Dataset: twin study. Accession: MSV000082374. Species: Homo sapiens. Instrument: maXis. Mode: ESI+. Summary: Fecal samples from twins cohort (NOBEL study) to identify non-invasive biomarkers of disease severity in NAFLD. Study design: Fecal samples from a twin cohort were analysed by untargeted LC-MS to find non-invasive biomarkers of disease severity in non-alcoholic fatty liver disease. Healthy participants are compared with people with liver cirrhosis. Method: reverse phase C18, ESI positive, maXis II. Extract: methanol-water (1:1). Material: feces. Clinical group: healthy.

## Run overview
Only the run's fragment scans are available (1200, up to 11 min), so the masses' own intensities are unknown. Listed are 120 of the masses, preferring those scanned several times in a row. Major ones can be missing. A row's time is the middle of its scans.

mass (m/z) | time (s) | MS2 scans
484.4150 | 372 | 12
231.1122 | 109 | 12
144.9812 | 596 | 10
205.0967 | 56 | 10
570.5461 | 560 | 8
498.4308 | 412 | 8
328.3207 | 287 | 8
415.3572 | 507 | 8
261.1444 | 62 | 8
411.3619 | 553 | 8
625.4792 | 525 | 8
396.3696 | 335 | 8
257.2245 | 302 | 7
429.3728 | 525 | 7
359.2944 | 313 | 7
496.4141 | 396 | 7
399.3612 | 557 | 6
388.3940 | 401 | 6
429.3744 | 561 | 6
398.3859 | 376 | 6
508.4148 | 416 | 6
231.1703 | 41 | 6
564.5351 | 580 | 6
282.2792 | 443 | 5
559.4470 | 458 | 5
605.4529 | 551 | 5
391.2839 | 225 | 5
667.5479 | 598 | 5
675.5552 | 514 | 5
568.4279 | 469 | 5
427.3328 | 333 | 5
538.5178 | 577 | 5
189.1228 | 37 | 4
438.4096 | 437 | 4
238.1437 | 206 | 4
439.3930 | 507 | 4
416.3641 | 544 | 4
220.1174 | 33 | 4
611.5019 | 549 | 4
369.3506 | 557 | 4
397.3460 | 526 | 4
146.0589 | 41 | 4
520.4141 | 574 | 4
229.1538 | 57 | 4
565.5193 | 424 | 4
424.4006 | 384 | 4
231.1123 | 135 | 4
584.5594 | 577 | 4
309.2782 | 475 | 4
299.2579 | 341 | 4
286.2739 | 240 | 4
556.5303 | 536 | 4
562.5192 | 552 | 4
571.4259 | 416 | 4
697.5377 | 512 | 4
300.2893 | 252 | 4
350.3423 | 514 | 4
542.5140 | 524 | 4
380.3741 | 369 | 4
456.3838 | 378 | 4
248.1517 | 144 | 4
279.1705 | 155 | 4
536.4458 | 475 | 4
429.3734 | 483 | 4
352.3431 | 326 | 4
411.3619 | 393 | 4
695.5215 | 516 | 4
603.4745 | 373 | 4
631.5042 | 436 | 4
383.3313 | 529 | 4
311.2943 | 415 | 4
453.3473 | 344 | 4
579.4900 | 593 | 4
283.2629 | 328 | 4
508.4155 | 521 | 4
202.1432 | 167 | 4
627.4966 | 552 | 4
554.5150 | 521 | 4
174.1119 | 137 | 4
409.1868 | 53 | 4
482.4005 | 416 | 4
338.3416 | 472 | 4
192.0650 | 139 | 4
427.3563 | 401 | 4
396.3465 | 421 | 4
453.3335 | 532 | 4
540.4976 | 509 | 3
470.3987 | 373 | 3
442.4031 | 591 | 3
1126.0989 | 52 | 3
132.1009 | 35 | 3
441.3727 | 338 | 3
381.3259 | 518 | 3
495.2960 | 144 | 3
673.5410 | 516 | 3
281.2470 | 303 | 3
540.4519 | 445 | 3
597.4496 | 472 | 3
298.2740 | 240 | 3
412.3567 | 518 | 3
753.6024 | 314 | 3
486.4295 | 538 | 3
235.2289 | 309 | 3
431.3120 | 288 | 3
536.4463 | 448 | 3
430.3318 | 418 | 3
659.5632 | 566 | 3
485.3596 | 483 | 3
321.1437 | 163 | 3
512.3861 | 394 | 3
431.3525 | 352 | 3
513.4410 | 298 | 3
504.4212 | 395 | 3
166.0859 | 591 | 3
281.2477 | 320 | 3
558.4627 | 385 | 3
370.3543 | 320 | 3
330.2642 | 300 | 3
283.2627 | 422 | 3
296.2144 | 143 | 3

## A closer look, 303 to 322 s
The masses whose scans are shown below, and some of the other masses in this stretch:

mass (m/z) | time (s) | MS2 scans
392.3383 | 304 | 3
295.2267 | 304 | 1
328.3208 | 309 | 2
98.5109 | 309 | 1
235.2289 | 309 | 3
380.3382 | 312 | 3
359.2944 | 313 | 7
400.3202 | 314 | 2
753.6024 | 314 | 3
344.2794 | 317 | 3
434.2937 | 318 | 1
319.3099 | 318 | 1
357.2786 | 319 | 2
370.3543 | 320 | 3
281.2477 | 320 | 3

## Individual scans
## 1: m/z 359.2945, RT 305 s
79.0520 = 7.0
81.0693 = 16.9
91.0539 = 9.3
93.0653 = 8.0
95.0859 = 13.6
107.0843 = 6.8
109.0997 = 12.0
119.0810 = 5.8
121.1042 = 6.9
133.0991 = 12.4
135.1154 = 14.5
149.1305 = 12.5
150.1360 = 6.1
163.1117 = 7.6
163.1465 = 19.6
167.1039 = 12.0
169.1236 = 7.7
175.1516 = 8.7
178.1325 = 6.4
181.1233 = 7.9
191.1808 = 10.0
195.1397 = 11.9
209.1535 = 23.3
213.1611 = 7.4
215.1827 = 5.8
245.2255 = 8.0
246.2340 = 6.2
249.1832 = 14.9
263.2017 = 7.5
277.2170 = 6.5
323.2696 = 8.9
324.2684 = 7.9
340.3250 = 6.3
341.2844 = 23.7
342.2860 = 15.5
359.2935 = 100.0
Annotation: The ion is C24H39O2+.

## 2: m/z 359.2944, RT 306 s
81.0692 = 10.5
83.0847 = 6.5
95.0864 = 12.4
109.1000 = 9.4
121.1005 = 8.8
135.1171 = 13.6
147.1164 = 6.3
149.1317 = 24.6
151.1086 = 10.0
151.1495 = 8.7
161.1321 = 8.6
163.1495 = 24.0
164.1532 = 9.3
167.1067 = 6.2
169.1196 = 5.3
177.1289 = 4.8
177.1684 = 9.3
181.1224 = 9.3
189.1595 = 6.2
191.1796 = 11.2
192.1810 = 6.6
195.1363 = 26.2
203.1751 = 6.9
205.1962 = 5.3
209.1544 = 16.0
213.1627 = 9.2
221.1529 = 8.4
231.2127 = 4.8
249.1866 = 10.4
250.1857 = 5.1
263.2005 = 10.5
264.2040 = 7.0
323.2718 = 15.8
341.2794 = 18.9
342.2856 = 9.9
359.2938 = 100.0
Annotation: The ion is C24H39O2+. A better scan would help confirm this.

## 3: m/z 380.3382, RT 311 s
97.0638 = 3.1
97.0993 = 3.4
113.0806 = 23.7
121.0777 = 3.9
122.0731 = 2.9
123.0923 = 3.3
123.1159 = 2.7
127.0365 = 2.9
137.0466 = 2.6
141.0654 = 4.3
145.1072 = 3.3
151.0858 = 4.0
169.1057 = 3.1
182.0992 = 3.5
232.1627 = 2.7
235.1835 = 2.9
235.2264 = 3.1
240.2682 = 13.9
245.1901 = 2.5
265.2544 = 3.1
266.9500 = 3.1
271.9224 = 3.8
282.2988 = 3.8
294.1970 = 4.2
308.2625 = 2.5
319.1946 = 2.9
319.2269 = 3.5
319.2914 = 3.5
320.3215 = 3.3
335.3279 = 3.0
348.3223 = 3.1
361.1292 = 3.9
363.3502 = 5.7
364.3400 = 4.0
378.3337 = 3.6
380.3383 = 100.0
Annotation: Low-mass fragments fit 151.0858 C8H11N2O+, 145.1072 C5H13N4O+, 123.1159 C9H15+. Formula: undetermined. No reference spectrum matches.

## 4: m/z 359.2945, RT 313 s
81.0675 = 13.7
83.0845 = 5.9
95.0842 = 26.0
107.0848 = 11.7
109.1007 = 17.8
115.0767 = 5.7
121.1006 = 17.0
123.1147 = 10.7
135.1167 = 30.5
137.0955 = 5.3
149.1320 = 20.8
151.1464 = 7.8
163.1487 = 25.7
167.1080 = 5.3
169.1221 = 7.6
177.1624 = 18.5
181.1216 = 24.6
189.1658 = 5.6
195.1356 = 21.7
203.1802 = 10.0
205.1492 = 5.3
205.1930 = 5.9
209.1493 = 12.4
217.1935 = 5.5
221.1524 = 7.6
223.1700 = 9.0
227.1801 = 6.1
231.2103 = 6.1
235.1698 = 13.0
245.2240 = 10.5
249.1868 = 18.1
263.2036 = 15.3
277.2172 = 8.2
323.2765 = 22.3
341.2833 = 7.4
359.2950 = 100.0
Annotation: Neutral losses: H2O to 341.2833. Low-mass fragments fit 169.1221 C10H17O2+, 151.1464 C11H19+, 149.1320 C11H17+, 137.0955 C9H13O+, 135.1167 C10H15+, 121.1006 C9H13+, 109.1007 C8H13+, 107.0848 C8H11+, 95.0842 C7H11+, 83.0845 C6H11+. Formula: undetermined. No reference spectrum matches.

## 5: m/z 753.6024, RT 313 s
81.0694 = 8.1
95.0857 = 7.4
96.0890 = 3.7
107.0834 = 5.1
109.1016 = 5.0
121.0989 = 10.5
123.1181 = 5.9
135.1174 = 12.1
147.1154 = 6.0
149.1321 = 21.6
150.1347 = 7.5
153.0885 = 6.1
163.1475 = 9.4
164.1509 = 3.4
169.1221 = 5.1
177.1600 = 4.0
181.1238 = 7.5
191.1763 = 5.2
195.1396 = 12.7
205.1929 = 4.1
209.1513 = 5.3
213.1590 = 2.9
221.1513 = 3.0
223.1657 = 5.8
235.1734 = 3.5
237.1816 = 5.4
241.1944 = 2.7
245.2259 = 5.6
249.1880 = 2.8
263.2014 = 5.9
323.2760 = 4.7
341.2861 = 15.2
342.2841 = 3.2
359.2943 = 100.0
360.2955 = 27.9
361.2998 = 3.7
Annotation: The ion is C48H81O6+. A better scan would help confirm this.

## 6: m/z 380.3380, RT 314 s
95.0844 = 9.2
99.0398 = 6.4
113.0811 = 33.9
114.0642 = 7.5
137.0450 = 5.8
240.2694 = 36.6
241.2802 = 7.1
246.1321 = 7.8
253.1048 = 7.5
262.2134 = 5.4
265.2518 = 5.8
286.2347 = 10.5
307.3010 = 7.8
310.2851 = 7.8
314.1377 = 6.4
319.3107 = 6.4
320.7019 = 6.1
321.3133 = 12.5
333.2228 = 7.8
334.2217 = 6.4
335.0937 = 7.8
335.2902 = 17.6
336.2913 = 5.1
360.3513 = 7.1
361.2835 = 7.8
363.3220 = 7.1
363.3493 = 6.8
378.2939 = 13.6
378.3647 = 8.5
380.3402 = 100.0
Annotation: Low-mass fragments fit 113.0811 C4H9N4+, 95.0844 C7H11+. Formula: undetermined. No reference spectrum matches.

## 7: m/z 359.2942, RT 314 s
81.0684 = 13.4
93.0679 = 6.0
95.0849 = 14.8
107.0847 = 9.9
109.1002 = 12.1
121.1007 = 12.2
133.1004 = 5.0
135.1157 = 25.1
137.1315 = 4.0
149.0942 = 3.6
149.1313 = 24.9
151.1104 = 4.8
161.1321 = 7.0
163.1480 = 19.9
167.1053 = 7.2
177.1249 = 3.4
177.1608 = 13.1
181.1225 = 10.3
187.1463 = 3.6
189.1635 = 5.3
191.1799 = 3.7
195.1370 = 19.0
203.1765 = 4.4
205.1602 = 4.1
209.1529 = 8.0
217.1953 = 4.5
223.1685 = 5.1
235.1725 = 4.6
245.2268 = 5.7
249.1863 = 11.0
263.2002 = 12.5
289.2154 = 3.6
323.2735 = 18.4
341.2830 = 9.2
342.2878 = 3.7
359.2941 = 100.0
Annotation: [M+H-H2O]+ of C24H40O3; a weak lead is Lithocholic acid, CC(CCC(=O)O)C1CCC2C3CCC4CC(O)CCC4(C)C3CCC12C or something close to it. (p = 0.67). Likely class: Steroids and steroid derivatives.
Assigned peaks:
  81.0684 C6H9+
  95.0849 C7H11+
  107.0847 C8H11+
  109.1002 C8H13+
  121.1007 C9H13+
  133.1004 C10H13+
  135.1157 C10H15+
  137.1315 C10H17+
  149.0942 C10H13O+
  149.1313 C11H17+
  151.1104 C10H15O+
  161.1321 C12H17+ loss of C12H22O2
  163.1480 C12H19+ loss of C12H20O2
  167.1053 C10H15O2+ loss of C14H24
  187.1463 C14H19+ loss of C10H20O2
  189.1635 C14H21+ loss of C10H18O2
  195.1370 C12H19O2+ loss of C12H20
  209.1529 C13H21O2+ loss of C11H18
  223.1685 C14H23O2+ loss of C10H16
  263.2002 C17H27O2+ loss of C7H12
  289.2154 C19H29O2+ loss of C5H10
  341.2830 C24H37O+ loss of H2O
  359.2941 C24H39O2+ precursor
Possible structures for C24H40O3 [M+H-H2O]+ (probability):
  Lithocholic acid, CC(CCC(=O)O)C1CCC2C3CCC4CC(O)CCC4(C)C3CCC12C: 26%
  CC(CCC(=O)O)C1CCC2C3CCC4(O)CCCCC4(C)C3CCC12C: 4%
  CC(CCC(=O)O)C1CCC2C3CCC4CCCC(O)C4(C)C3CCC12C: 4%
  not listed: 66%

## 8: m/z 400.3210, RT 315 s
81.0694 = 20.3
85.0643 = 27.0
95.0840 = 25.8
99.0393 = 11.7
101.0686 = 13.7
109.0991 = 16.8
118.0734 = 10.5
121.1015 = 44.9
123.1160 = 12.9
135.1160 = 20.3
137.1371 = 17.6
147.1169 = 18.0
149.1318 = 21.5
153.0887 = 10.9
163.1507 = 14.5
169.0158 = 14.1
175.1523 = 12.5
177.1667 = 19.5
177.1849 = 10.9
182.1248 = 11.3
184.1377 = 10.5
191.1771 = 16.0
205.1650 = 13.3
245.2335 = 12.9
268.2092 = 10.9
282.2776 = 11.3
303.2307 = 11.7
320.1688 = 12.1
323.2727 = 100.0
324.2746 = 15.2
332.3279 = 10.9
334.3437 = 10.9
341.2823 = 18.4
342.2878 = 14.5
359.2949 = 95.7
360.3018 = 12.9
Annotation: Ion formula probably C26H42NO2+.

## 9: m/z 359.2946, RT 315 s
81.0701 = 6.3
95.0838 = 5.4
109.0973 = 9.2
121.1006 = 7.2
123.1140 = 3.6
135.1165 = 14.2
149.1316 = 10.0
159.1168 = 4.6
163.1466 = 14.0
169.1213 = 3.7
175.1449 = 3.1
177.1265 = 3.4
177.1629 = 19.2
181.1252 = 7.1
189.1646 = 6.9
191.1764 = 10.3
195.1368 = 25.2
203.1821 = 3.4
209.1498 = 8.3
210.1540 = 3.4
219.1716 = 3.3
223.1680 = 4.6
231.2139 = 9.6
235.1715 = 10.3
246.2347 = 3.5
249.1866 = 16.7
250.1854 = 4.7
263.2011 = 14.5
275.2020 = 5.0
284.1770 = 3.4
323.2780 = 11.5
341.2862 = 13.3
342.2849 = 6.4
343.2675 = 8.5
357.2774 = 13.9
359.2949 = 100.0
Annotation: Low-mass fragments fit 163.1466 C12H19+, 149.1316 C11H17+, 135.1165 C10H15+, 121.1006 C9H13+, 81.0701 C6H9+. Formula: undetermined. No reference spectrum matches.

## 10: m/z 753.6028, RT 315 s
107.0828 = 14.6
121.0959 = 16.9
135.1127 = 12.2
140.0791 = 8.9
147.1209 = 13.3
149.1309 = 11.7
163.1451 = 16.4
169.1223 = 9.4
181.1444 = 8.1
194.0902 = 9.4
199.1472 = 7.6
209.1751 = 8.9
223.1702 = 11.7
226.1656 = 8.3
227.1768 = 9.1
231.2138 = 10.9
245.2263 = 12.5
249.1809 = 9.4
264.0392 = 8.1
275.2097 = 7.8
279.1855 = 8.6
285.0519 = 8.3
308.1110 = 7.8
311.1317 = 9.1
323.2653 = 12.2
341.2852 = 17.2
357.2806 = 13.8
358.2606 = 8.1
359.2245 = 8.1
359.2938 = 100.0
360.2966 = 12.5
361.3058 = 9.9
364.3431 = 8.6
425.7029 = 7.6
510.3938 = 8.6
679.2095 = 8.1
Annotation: Appears at about the same time as scan 7, and together they fit one molecule, C24H40O3, as [M+H-H2O]+ there and [2M+H]+ here. The ion is then C48H81O6+.

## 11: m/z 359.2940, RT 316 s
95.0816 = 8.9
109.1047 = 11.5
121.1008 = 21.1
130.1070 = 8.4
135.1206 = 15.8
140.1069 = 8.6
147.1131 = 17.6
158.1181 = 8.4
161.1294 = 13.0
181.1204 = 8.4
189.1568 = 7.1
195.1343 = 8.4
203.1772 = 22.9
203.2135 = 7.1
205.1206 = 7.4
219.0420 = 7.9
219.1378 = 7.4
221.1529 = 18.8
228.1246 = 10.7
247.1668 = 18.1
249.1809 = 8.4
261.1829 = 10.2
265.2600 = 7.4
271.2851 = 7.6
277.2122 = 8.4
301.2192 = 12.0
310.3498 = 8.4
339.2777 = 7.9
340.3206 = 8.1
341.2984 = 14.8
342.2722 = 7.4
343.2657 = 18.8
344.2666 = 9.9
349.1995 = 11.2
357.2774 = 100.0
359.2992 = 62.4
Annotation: Candidate ion formulas, none certain: C24H39O2+ 0.58. If C24H39O2+: peaks explained: 261.1829 C17H25O2+, 247.1668 C16H23O2+, 221.1529 C14H21O2+, 219.1378 C14H19O2+, 205.1206 C13H17O2+, 203.1772 C15H23+, 181.1204 C11H17O2+, 121.1008 C9H13+. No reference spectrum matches.

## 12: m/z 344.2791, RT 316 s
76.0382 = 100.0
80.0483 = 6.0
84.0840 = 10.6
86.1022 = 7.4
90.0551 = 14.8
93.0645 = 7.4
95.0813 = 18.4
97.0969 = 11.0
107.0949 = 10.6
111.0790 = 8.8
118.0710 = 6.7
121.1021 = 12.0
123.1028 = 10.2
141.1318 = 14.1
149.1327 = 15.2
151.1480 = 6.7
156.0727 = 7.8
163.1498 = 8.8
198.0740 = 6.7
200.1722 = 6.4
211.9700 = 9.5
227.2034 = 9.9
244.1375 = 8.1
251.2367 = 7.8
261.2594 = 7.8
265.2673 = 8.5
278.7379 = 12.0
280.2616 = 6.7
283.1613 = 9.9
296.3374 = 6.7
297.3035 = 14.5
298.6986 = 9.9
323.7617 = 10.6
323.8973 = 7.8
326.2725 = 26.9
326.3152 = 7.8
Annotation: The ion is C19H38NO4+.

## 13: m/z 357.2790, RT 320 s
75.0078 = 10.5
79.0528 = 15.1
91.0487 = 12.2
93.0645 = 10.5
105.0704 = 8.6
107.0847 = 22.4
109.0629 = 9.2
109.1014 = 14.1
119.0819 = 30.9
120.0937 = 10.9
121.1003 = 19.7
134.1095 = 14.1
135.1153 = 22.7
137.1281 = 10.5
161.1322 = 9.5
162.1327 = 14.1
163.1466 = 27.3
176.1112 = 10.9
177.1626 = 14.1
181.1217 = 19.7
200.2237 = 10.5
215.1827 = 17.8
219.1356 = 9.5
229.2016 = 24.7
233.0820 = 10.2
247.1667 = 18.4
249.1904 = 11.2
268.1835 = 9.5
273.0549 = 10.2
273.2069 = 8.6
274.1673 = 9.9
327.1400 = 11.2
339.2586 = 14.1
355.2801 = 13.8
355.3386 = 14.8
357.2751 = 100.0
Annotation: The ion is C24H37O2+. A better scan would help confirm this.

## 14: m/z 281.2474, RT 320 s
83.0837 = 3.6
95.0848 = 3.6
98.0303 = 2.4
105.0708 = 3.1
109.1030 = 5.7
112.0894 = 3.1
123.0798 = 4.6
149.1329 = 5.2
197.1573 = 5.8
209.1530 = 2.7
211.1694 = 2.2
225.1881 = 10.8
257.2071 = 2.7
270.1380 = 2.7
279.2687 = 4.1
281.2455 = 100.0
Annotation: Ion formula probably C18H33O2+.

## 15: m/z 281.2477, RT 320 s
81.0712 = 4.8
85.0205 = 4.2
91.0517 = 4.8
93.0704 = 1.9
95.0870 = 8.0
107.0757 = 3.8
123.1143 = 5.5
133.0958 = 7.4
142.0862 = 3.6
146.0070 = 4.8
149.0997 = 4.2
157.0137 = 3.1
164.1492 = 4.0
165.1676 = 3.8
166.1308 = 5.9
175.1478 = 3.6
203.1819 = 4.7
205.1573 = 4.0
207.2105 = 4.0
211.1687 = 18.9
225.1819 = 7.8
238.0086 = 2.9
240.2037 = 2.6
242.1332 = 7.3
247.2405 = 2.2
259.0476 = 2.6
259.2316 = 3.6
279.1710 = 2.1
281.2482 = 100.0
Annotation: Formula: undetermined. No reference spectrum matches.

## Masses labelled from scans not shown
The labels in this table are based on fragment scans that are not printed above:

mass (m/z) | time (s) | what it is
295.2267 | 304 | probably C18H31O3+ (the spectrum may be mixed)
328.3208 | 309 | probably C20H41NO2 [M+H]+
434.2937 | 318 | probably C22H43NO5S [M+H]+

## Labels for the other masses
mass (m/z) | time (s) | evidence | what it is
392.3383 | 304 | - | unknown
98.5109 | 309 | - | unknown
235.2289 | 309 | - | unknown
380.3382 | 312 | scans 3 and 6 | unknown
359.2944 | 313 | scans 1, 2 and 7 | tentatively Lithocholic acid or an isomer, C24H40O3 [M+H-H2O]+
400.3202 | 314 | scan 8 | tentatively C26H42NO2+
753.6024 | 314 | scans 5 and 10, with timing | probably [2M+H]+ of the molecule that gives 359.2944 (tentatively Lithocholic acid or an isomer)
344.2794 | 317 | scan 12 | probably C19H38NO4+
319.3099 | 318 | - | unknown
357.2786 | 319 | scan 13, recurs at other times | probably C24H37O2+ (perhaps background, or a peak's tail)
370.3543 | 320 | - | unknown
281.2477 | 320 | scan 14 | tentatively C18H33O2+

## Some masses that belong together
- At 313 s, 2 masses probably come from one molecule, tentatively Lithocholic acid or an isomer (C24H40O3): 359.2944 [M+H-H2O]+ and 753.6024 [2M+H]+.